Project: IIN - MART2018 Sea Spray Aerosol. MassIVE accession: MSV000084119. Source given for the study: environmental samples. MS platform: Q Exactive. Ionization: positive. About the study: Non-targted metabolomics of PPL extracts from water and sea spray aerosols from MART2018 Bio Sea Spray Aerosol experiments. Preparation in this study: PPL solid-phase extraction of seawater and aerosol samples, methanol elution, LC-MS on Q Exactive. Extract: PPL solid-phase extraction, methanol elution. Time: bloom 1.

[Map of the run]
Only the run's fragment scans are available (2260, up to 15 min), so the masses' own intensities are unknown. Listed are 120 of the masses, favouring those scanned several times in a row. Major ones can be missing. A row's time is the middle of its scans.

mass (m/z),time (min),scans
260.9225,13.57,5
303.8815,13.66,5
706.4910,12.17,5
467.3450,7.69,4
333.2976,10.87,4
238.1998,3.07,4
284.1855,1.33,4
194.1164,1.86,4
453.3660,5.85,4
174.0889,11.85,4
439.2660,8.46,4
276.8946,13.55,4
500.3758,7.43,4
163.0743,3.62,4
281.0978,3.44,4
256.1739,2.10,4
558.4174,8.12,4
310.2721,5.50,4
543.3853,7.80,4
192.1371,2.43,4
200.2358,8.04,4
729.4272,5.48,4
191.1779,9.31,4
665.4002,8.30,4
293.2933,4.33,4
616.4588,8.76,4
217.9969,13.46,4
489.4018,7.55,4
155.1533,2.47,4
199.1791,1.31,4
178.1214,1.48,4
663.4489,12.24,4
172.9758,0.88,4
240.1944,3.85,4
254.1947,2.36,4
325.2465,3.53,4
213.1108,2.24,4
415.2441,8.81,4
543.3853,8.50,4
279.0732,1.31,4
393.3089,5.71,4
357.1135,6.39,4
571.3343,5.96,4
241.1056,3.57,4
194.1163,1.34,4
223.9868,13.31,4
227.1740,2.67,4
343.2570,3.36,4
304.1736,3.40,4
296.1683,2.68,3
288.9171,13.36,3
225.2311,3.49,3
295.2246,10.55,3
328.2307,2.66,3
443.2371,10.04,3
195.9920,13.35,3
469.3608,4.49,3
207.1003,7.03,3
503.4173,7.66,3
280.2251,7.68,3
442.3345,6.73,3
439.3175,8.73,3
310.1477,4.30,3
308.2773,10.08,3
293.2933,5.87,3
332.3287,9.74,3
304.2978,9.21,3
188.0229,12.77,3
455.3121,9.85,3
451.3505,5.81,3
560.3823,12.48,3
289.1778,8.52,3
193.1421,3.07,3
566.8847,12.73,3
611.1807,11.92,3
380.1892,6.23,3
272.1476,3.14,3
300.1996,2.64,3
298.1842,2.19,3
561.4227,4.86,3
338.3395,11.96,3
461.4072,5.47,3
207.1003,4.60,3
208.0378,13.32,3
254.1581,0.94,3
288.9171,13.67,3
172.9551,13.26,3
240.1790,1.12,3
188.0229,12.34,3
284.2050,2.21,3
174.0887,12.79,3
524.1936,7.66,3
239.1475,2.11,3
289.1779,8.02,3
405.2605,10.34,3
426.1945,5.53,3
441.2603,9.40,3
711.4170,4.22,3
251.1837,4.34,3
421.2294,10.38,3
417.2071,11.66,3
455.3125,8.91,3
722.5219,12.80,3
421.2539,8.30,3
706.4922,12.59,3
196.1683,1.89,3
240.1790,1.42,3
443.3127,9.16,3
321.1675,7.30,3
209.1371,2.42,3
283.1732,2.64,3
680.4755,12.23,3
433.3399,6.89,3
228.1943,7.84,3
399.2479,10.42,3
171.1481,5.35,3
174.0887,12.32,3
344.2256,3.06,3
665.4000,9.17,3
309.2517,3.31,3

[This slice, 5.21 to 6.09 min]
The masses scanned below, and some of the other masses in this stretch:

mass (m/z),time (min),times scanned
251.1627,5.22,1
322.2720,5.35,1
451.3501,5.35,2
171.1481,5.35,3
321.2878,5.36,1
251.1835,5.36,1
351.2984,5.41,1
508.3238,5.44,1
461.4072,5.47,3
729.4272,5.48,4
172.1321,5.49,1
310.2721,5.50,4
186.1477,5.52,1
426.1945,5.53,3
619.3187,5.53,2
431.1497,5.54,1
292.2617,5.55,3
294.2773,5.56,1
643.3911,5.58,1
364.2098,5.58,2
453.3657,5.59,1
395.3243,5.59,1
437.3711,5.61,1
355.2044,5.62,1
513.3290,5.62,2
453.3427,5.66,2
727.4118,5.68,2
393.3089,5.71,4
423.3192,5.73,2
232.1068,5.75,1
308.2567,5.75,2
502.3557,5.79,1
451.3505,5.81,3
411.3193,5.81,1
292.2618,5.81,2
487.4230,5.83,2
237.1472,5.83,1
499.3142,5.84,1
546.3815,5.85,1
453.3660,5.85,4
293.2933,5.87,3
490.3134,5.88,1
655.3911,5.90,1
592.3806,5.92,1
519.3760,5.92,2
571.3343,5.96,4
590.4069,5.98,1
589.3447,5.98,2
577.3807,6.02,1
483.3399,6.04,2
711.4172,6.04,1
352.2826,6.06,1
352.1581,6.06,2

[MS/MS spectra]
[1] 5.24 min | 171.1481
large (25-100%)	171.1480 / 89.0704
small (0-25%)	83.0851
Likely formula C9H18N2O ([M+H]+, ion C9H19N2O+). Confidence 0.93.
Peak formulas, by exact mass: 171.1480: C9H19N2O+ (precursor) | 89.0704: C3H9N2O+ (C6H10 lost) | 83.0851: C6H11+ (C3H8N2O lost)
Structure candidates for C9H18N2O [M+H]+, most likely first: 2-amino-N-cyclohexylpropanamide, CC(N)C(=O)NC1CCCCC1 0.08 | 2-(methylamino)-N-(1-methylcyclopentyl)acetamide, CNCC(=O)NC1(C)CCCC1 0.04 | 1-Cyclohexyl-3-ethylurea, CCNC(=O)NC1CCCCC1 0.04 | other 0.84

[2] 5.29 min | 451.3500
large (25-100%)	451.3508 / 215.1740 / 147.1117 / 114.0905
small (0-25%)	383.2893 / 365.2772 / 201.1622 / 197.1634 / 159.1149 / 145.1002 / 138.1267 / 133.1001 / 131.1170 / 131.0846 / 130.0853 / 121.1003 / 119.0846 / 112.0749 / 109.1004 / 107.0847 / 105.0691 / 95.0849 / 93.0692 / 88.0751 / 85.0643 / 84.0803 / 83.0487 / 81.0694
Best ion formula, uncertain: C26H47N2O4+. Confidence 0.61.
Peak formulas, by exact mass: 451.3508: C26H47N2O4+ (precursor) | 365.2772: C21H37N2O3+ (C5H10O lost) | 215.1740: C11H23N2O2+ | 201.1622: C15H21+ | 197.1634: C11H21N2O+ | 159.1149: C12H15+ | 147.1117: C6H15N2O2+ | 145.1002: C11H13+ | 138.1267: C9H16N+ | 133.1001: C10H13+ | 131.1170: C6H15N2O+ | 131.0846: C10H11+ | 130.0853: C6H12NO2+ | 121.1003: C9H13+ | 119.0846: C9H11+ | 114.0905: C6H12NO+ | 112.0749: C6H10NO+ | 109.1004: C8H13+ | 107.0847: C8H11+ | 105.0691: C8H9+ | 95.0849: C7H11+ | 93.0692: C7H9+ | 88.0751: C4H10NO+ | 85.0643: C5H9O+ | 84.0803: C5H10N+ | 81.0694: C6H9+

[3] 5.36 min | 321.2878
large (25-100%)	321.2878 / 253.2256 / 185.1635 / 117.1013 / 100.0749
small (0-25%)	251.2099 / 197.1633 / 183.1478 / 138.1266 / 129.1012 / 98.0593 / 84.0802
Best ion formula, uncertain: C20H37N2O+. Confidence 0.84.
Peak formulas, by exact mass: 321.2878: C20H37N2O+ (precursor) | 253.2256: C15H29N2O+ (C5H8 lost) | 251.2099: C15H27N2O+ (C5H10 lost) | 197.1633: C11H21N2O+ | 185.1635: C10H21N2O+ | 183.1478: C10H19N2O+ | 129.1012: C6H13N2O+ | 117.1013: C5H13N2O+ | 100.0749: C5H10NO+ | 98.0593: C5H8NO+ | 84.0802: C5H10N+

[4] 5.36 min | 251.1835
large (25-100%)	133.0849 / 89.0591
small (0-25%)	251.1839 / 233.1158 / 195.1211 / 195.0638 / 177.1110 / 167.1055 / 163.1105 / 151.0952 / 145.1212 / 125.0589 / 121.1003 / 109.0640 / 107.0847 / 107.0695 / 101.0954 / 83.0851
Tentative: Tetraethyleneglycol monobutyl ether (C12H26O5, [M+H]+), CCCCOCCOCCOCCOCCO, or a close isomer.
Peak formulas, by exact mass: 251.1839: C12H27O5+ (precursor) | 195.1211: C8H19O5+ (C4H8 lost) | 177.1110: C8H17O4+ (C4H10O lost) | 151.0952: C6H15O4+ | 145.1212: C8H17O2+ | 133.0849: C6H13O3+ | 107.0695: C4H11O3+ | 101.0954: C6H13O+ | 89.0591: C4H9O2+ | 83.0851: C6H11+

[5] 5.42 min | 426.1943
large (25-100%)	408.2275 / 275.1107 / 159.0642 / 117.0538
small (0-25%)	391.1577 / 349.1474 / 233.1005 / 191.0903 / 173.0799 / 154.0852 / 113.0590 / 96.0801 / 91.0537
Likely formula C17H28O11 ([M+NH4]+, ion C17H32NO11+). Confidence 0.97.
Peak formulas, by exact mass: 391.1577: C17H27O10+ (H2O + NH3 lost) | 275.1107: C12H19O7+ | 233.1005: C10H17O6+ | 173.0799: C8H13O4+ | 159.0642: C7H11O4+ | 117.0538: C5H9O3+ | 113.0590: C6H9O2+

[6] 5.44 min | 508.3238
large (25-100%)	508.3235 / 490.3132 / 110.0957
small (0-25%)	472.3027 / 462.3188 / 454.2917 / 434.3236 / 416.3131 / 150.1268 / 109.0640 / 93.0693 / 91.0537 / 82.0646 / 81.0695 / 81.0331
Composition C28H46NO7+; not identified further. Confidence 1.00.
Peak formulas, by exact mass: 508.3235: C28H46NO7+ (precursor) | 490.3132: C28H44NO6+ (H2O lost) | 472.3027: C28H42NO5+ (2 H2O lost) | 434.3236: C26H44NO4+ (C2H2O3 lost) | 416.3131: C26H42NO3+ (C2H4O4 lost) | 110.0957: C7H12N+ | 93.0693: C7H9+

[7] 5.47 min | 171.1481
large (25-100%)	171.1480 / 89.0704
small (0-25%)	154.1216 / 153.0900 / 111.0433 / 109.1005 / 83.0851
Likely formula C9H18N2O ([M+H]+, ion C9H19N2O+). Confidence 0.98.
Peak formulas, by exact mass: 171.1480: C9H19N2O+ (precursor) | 154.1216: C9H16NO+ (NH3 lost) | 109.1005: C8H13+ (CH6N2O lost) | 89.0704: C3H9N2O+ (C6H10 lost) | 83.0851: C6H11+ (C3H8N2O lost)
Structure candidates for C9H18N2O [M+H]+, most likely first: 2-amino-N-cyclohexylpropanamide, CC(N)C(=O)NC1CCCCC1 0.09 | 3-amino-N-cyclohexylpropanamide, NCCC(=O)NC1CCCCC1 0.05 | 3-(cyclohexylamino)propanamide, NC(=O)CCNC1CCCCC1 0.04 | other 0.82

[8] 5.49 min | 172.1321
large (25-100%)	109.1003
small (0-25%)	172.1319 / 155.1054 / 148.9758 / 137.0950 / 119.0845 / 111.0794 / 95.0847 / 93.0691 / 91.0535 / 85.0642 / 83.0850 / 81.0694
Composition C9H18NO2+; not identified further. Confidence 1.00.
Peak formulas, by exact mass: 172.1319: C9H18NO2+ (precursor) | 155.1054: C9H15O2+ (NH3 lost) | 137.0950: C9H13O+ (H2O + NH3 lost) | 119.0845: C9H11+ (2 H2O + NH3 lost) | 109.1003: C8H13+ (CH5NO2 lost) | 95.0847: C7H11+ (C2H7NO2 lost) | 83.0850: C6H11+ (C3H7NO2 lost) | 81.0694: C6H9+ (C3H9NO2 lost)

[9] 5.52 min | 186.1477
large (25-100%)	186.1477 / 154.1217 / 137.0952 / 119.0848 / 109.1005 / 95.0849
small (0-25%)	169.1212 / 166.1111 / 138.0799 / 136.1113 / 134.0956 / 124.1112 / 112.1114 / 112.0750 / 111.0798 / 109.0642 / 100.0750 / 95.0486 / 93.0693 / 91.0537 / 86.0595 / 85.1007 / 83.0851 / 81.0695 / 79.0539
Composition C10H20NO2+; not identified further. Confidence 1.00.
Peak formulas, by exact mass: 186.1477: C10H20NO2+ (precursor) | 154.1217: C9H16NO+ (CH4O lost) | 137.0952: C9H13O+ | 136.1113: C9H14N+ | 134.0956: C9H12N+ | 119.0848: C9H11+ | 112.1114: C7H14N+ (C3H6O2 lost) | 109.1005: C8H13+ (C2H7NO2 lost) | 100.0750: C5H10NO+ (C5H10O lost) | 95.0849: C7H11+ (C3H9NO2 lost) | 93.0693: C7H9+ | 91.0537: C7H7+ | 85.1007: C6H13+ | 81.0695: C6H9+

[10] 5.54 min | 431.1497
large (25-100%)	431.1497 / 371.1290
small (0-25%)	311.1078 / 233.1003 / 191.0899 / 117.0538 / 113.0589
Appears at about the same time as scan 5, and the two masses fit one molecule, C17H28O11, as [M+NH4]+ there and [M+Na]+ here. The ion is then C17H28NaO11+.
Peak formulas, by exact mass: 431.1497: C17H28NaO11+ (precursor) | 371.1290: C15H24NaO9+ (C2H4O2 lost) | 117.0538: C5H9O3+
Structure candidates for C17H28O11 [M+Na]+, most likely first: CC(=O)OCC(COCC(CO)OCC(COC(C)=O)OC(C)=O)OC(C)=O 0.20 | CC(=O)OCC(COCC(O)COCC(COC(C)=O)OC(C)=O)OC(C)=O (in silico) 0.13 | CC(=O)OCC(COCC(CO)OC(C)=O)OCC(COC(C)=O)OC(C)=O 0.09 | other 0.58

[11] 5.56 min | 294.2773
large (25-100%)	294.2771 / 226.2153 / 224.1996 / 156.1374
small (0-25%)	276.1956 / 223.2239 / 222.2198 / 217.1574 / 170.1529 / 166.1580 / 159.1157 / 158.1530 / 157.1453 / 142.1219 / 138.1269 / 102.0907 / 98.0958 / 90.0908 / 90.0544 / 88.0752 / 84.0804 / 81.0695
Composition C19H36NO+; not identified further. Confidence 0.96.
Peak formulas, by exact mass: 294.2771: C19H36NO+ (precursor) | 226.2153: C14H28NO+ (C5H8 lost) | 224.1996: C14H26NO+ (C5H10 lost) | 170.1529: C10H20NO+ | 166.1580: C11H20N+ | 158.1530: C9H20NO+ | 156.1374: C9H18NO+ | 138.1269: C9H16N+ | 102.0907: C5H12NO+ | 98.0958: C6H12N+ | 90.0908: C4H12NO+ | 88.0752: C4H10NO+ | 84.0804: C5H10N+

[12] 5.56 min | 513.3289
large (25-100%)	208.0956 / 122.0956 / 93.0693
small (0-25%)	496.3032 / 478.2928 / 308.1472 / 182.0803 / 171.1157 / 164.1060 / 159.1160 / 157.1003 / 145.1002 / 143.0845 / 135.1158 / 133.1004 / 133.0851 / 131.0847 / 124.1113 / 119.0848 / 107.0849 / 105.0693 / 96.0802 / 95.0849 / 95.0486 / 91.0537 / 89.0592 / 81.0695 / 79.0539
Best ion formula, uncertain: C30H45N2O5+. Confidence 0.82.
Peak formulas, by exact mass: 496.3032: C30H42NO5+ (NH3 lost) | 478.2928: C30H40NO4+ (H2O + NH3 lost) | 308.1472: C16H22NO5+ | 208.0956: C11H14NO3+ | 164.1060: C10H14NO+ | 145.1002: C11H13+ | 133.1004: C10H13+ | 124.1113: C8H14N+ | 122.0956: C8H12N+ | 119.0848: C9H11+ | 107.0849: C8H11+ | 105.0693: C8H9+ | 96.0802: C6H10N+ | 95.0849: C7H11+ | 93.0693: C7H9+ | 91.0537: C7H7+

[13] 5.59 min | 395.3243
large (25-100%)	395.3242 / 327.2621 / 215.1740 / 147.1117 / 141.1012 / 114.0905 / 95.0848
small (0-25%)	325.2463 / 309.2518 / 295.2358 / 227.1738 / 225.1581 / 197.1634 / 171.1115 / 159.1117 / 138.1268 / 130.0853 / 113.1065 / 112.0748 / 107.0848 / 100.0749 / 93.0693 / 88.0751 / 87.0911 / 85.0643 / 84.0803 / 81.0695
Composition C23H43N2O3+; not identified further. Confidence 0.96.
Peak formulas, by exact mass: 395.3242: C23H43N2O3+ (precursor) | 327.2621: C18H35N2O3+ (C5H8 lost) | 295.2358: C17H31N2O2+ | 227.1738: C12H23N2O2+ | 225.1581: C12H21N2O2+ | 215.1740: C11H23N2O2+ | 197.1634: C11H21N2O+ | 171.1115: C8H15N2O2+ | 159.1117: C7H15N2O2+ | 147.1117: C6H15N2O2+ | 141.1012: C7H13N2O+ | 138.1268: C9H16N+ | 130.0853: C6H12NO2+ | 114.0905: C6H12NO+ | 112.0748: C6H10NO+ | 107.0848: C8H11+ | 95.0848: C7H11+ | 88.0751: C4H10NO+ | 84.0803: C5H10N+ | 81.0695: C6H9+

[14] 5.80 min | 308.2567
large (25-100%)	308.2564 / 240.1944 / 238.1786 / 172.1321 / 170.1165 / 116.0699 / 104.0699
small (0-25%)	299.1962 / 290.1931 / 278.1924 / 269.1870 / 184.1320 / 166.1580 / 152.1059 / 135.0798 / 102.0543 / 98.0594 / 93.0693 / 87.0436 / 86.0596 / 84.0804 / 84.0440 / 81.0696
Composition C19H34NO2+; not identified further. Confidence 1.00.
Peak formulas, by exact mass: 308.2564: C19H34NO2+ (precursor) | 240.1944: C14H26NO2+ (C5H8 lost) | 238.1786: C14H24NO2+ (C5H10 lost) | 184.1320: C10H18NO2+ | 172.1321: C9H18NO2+ | 170.1165: C9H16NO2+ | 166.1580: C11H20N+ | 152.1059: C9H14NO+ | 116.0699: C5H10NO2+ | 104.0699: C4H10NO2+ | 102.0543: C4H8NO2+ | 98.0594: C5H8NO+ | 87.0436: C4H7O2+ | 86.0596: C4H8NO+ | 84.0804: C5H10N+

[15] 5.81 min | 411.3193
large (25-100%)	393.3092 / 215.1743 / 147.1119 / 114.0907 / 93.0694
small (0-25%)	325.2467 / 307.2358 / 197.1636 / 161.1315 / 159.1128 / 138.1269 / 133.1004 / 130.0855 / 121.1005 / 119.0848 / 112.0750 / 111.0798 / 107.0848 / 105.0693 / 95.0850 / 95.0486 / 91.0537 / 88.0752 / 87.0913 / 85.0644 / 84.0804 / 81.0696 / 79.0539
Likely formula C23H42N2O4 ([M+H]+, ion C23H43N2O4+). Confidence 0.88.
Peak formulas, by exact mass: 393.3092: C23H41N2O3+ (H2O lost) | 325.2467: C18H33N2O3+ (C5H10O lost) | 215.1743: C11H23N2O2+ | 197.1636: C11H21N2O+ | 161.1315: C12H17+ | 147.1119: C6H15N2O2+ | 133.1004: C10H13+ | 130.0855: C6H12NO2+ | 119.0848: C9H11+ | 114.0907: C6H12NO+ | 112.0750: C6H10NO+ | 111.0798: C7H11O+ | 107.0848: C8H11+ | 105.0693: C8H9+ | 93.0694: C7H9+ | 91.0537: C7H7+ | 88.0752: C4H10NO+ | 85.0644: C5H9O+ | 84.0804: C5H10N+ | 81.0696: C6H9+

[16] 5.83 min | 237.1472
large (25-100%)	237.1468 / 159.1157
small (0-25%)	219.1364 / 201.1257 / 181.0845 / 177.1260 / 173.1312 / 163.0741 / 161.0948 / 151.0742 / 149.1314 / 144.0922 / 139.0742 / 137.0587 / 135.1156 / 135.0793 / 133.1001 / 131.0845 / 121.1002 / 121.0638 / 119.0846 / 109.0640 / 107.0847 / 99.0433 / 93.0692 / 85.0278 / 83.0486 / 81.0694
Composition C14H21O3+; not identified further. Confidence 1.00.
Peak formulas, by exact mass: 237.1468: C14H21O3+ (precursor) | 219.1364: C14H19O2+ (H2O lost) | 201.1257: C14H17O+ (2 H2O lost) | 181.0845: C10H13O3+ (C4H8 lost) | 177.1260: C12H17O+ (C2H4O2 lost) | 173.1312: C13H17+ (CH2O2 + H2O lost) | 163.0741: C10H11O2+ (C4H10O lost) | 161.0948: C11H13O+ (C3H8O2 lost) | 159.1157: C12H15+ (C2H6O3 lost) | 151.0742: C9H11O2+ (C5H10O lost) | 149.1314: C11H17+ (C3H4O3 lost) | 139.0742: C8H11O2+ (C6H10O lost) | 137.0587: C8H9O2+ | 135.1156: C10H15+ | 135.0793: C9H11O+ | 133.1001: C10H13+ | 131.0845: C10H11+ | 121.1002: C9H13+ | 121.0638: C8H9O+ | 119.0846: C9H11+ | 109.0640: C7H9O+ | 107.0847: C8H11+ | 99.0433: C5H7O2+ | 93.0692: C7H9+ | 85.0278: C4H5O2+ | 83.0486: C5H7O+ | 81.0694: C6H9+

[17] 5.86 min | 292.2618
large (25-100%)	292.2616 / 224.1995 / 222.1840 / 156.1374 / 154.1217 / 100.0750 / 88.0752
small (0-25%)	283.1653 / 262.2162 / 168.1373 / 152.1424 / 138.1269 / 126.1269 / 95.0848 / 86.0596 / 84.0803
Composition C19H34NO+; not identified further. Confidence 0.97.
Peak formulas, by exact mass: 292.2616: C19H34NO+ (precursor) | 224.1995: C14H26NO+ (C5H8 lost) | 222.1840: C14H24NO+ (C5H10 lost) | 168.1373: C10H18NO+ | 156.1374: C9H18NO+ | 154.1217: C9H16NO+ | 138.1269: C9H16N+ | 126.1269: C8H16N+ | 100.0750: C5H10NO+ | 88.0752: C4H10NO+ | 86.0596: C4H8NO+ | 84.0803: C5H10N+

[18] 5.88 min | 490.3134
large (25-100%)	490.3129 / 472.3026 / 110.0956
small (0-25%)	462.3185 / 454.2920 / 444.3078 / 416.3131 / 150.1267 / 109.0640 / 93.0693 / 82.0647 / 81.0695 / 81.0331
Composition C28H44NO6+; not identified further. Confidence 1.00.
Peak formulas, by exact mass: 490.3129: C28H44NO6+ (precursor) | 472.3026: C28H42NO5+ (H2O lost) | 416.3131: C26H42NO3+ (C2H2O3 lost) | 110.0956: C7H12N+ | 93.0693: C7H9+

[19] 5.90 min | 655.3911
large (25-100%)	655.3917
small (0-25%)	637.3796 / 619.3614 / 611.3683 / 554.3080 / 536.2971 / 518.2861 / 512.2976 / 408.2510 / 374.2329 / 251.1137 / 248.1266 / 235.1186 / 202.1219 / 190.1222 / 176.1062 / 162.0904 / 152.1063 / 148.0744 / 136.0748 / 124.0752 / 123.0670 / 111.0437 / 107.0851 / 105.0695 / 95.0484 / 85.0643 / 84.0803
Ion C37H55N2O8+; neutral C37H54N2O8, RDBE 12; structure open.
Peak formulas, by exact mass: 655.3917: C37H55N2O8+ (precursor) | 637.3796: C37H53N2O7+ (H2O lost) | 554.3080: C32H44NO7+ | 536.2971: C32H42NO6+ | 512.2976: C30H42NO6+ | 408.2510: C26H34NO3+ | 251.1137: C13H17NO4+• | 248.1266: C14H18NO3+ | 235.1186: C13H17NO3+• | 202.1219: C13H16NO+ | 190.1222: C12H16NO+ | 176.1062: C11H14NO+ | 162.0904: C10H12NO+ | 152.1063: C9H14NO+ | 148.0744: C9H10NO+ | 136.0748: C8H10NO+ | 124.0752: C7H10NO+ | 111.0437: C6H7O2+ | 107.0851: C8H11+ | 105.0695: C8H9+ | 95.0484: C6H7O+ | 85.0643: C5H9O+ | 84.0803: C5H10N+

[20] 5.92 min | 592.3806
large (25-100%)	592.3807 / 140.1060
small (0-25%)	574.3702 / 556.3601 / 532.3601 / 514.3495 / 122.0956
Composition C33H54NO8+; not identified further. Confidence 0.91.
Peak formulas, by exact mass: 592.3807: C33H54NO8+ (precursor) | 574.3702: C33H52NO7+ (H2O lost) | 532.3601: C31H50NO6+ (C2H4O2 lost) | 140.1060: C8H14NO+ | 122.0956: C8H12N+

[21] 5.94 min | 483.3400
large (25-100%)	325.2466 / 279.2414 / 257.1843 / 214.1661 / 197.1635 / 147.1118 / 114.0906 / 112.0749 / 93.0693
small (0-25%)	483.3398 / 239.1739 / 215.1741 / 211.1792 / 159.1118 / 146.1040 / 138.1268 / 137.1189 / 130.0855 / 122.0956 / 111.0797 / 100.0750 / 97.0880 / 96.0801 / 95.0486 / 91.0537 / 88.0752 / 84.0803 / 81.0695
Best ion formula, uncertain: C26H47N2O6+. Confidence 0.65.
Peak formulas, by exact mass: 483.3398: C26H47N2O6+ (precursor) | 325.2466: C18H33N2O3+ | 279.2414: C17H31N2O+ | 257.1843: C13H25N2O3+ | 239.1739: C13H23N2O2+ | 215.1741: C11H23N2O2+ | 211.1792: C12H23N2O+ | 197.1635: C11H21N2O+ | 159.1118: C7H15N2O2+ | 147.1118: C6H15N2O2+ | 138.1268: C9H16N+ | 130.0855: C6H12NO2+ | 122.0956: C8H12N+ | 114.0906: C6H12NO+ | 112.0749: C6H10NO+ | 111.0797: C7H11O+ | 96.0801: C6H10N+ | 93.0693: C7H9+ | 91.0537: C7H7+ | 88.0752: C4H10NO+ | 84.0803: C5H10N+

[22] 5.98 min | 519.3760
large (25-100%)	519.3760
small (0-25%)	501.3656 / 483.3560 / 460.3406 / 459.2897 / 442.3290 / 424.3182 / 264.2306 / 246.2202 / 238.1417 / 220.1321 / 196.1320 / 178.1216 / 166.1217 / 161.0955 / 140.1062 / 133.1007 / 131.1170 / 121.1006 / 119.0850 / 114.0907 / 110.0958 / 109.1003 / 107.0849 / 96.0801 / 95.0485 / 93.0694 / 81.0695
Composition C30H51N2O5+; not identified further. Confidence 1.00.
Peak formulas, by exact mass: 519.3760: C30H51N2O5+ (precursor) | 501.3656: C30H49N2O4+ (H2O lost) | 483.3560: C30H47N2O3+ (2 H2O lost) | 442.3290: C28H44NO3+ (C2H7NO2 lost) | 424.3182: C28H42NO2+ | 264.2306: C17H30NO+ | 246.2202: C17H28N+ | 238.1417: C13H20NO3+ | 220.1321: C13H18NO2+ | 196.1320: C11H18NO2+ | 178.1216: C11H16NO+ | 166.1217: C10H16NO+ | 161.0955: C11H13O+ | 140.1062: C8H14NO+ | 133.1007: C10H13+ | 131.1170: C6H15N2O+ | 119.0850: C9H11+ | 114.0907: C6H12NO+ | 110.0958: C7H12N+ | 109.1003: C8H13+ | 107.0849: C8H11+ | 96.0801: C6H10N+ | 95.0485: C6H7O+ | 93.0694: C7H9+ | 81.0695: C6H9+

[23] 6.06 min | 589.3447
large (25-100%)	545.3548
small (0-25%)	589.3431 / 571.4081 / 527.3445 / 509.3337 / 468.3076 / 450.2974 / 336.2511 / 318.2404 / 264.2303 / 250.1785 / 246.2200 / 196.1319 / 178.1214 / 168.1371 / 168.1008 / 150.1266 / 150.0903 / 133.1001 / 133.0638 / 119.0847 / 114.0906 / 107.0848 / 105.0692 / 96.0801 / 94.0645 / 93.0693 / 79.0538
Best ion formula, uncertain: C32H49N2O8+. Confidence 0.79.
Peak formulas, by exact mass: 589.3431: C32H49N2O8+ (precursor) | 545.3548: C31H49N2O6+ (CO2 lost) | 527.3445: C31H47N2O5+ (CH2O3 lost) | 468.3076: C29H42NO4+ | 336.2511: C20H34NO3+ | 318.2404: C20H32NO2+ | 264.2303: C17H30NO+ | 250.1785: C15H24NO2+ | 246.2200: C17H28N+ | 196.1319: C11H18NO2+ | 178.1214: C11H16NO+ | 168.1371: C10H18NO+ | 168.1008: C9H14NO2+ | 150.0903: C9H12NO+ | 133.1001: C10H13+ | 133.0638: C9H9O+ | 119.0847: C9H11+ | 114.0906: C6H12NO+ | 107.0848: C8H11+ | 105.0692: C8H9+ | 96.0801: C6H10N+ | 94.0645: C6H8N+ | 93.0693: C7H9+

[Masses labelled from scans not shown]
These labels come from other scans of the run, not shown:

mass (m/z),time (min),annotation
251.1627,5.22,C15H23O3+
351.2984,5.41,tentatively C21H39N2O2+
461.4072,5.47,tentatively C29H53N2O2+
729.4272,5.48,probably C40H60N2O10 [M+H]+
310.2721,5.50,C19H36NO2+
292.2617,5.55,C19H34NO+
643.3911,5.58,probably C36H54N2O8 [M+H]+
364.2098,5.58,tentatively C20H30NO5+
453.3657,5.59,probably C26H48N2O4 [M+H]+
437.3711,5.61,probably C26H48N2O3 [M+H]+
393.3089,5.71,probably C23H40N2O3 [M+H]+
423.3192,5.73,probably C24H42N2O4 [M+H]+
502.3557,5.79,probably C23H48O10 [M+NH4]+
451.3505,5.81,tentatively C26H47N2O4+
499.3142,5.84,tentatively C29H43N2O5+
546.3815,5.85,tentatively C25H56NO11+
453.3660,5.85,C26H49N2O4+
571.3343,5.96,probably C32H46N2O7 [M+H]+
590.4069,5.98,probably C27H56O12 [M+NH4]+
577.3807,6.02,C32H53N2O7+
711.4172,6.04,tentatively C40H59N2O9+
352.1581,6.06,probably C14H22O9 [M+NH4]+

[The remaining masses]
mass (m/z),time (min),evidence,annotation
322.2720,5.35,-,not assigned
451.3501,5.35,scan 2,tentatively C26H47N2O4+
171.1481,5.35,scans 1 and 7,probably C9H18N2O [M+H]+
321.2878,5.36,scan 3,tentatively C20H37N2O+
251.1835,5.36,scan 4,"tentatively Tetraethyleneglycol monobutyl ether or an isomer, C12H26O5 [M+H]+, usually a lab contaminant"
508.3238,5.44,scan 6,C28H46NO7+
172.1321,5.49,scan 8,C9H18NO2+
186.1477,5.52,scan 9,C10H20NO2+
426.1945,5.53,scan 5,probably C17H28O11 [M+NH4]+
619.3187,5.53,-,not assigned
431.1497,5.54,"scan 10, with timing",probably [M+Na]+ of the molecule that gives 426.1945 (C17H28O11)
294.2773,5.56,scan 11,C19H36NO+
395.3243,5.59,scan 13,C23H43N2O3+
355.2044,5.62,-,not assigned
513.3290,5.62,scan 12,tentatively C30H45N2O5+
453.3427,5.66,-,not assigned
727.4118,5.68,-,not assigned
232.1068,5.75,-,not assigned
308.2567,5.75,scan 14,C19H34NO2+
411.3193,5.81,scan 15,probably C23H42N2O4 [M+H]+
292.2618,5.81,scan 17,C19H34NO+
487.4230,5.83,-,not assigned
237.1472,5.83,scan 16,C14H21O3+
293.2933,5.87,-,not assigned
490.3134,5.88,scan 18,C28H44NO6+
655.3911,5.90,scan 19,C37H55N2O8+
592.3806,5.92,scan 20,C33H54NO8+
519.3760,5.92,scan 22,C30H51N2O5+
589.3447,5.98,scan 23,tentatively C32H49N2O8+
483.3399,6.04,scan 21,tentatively C26H47N2O6+
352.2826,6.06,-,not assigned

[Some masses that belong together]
- At 5.53 min, 2 masses probably come from one molecule, C17H28O11: 426.1945 [M+NH4]+ and 431.1497 [M+Na]+.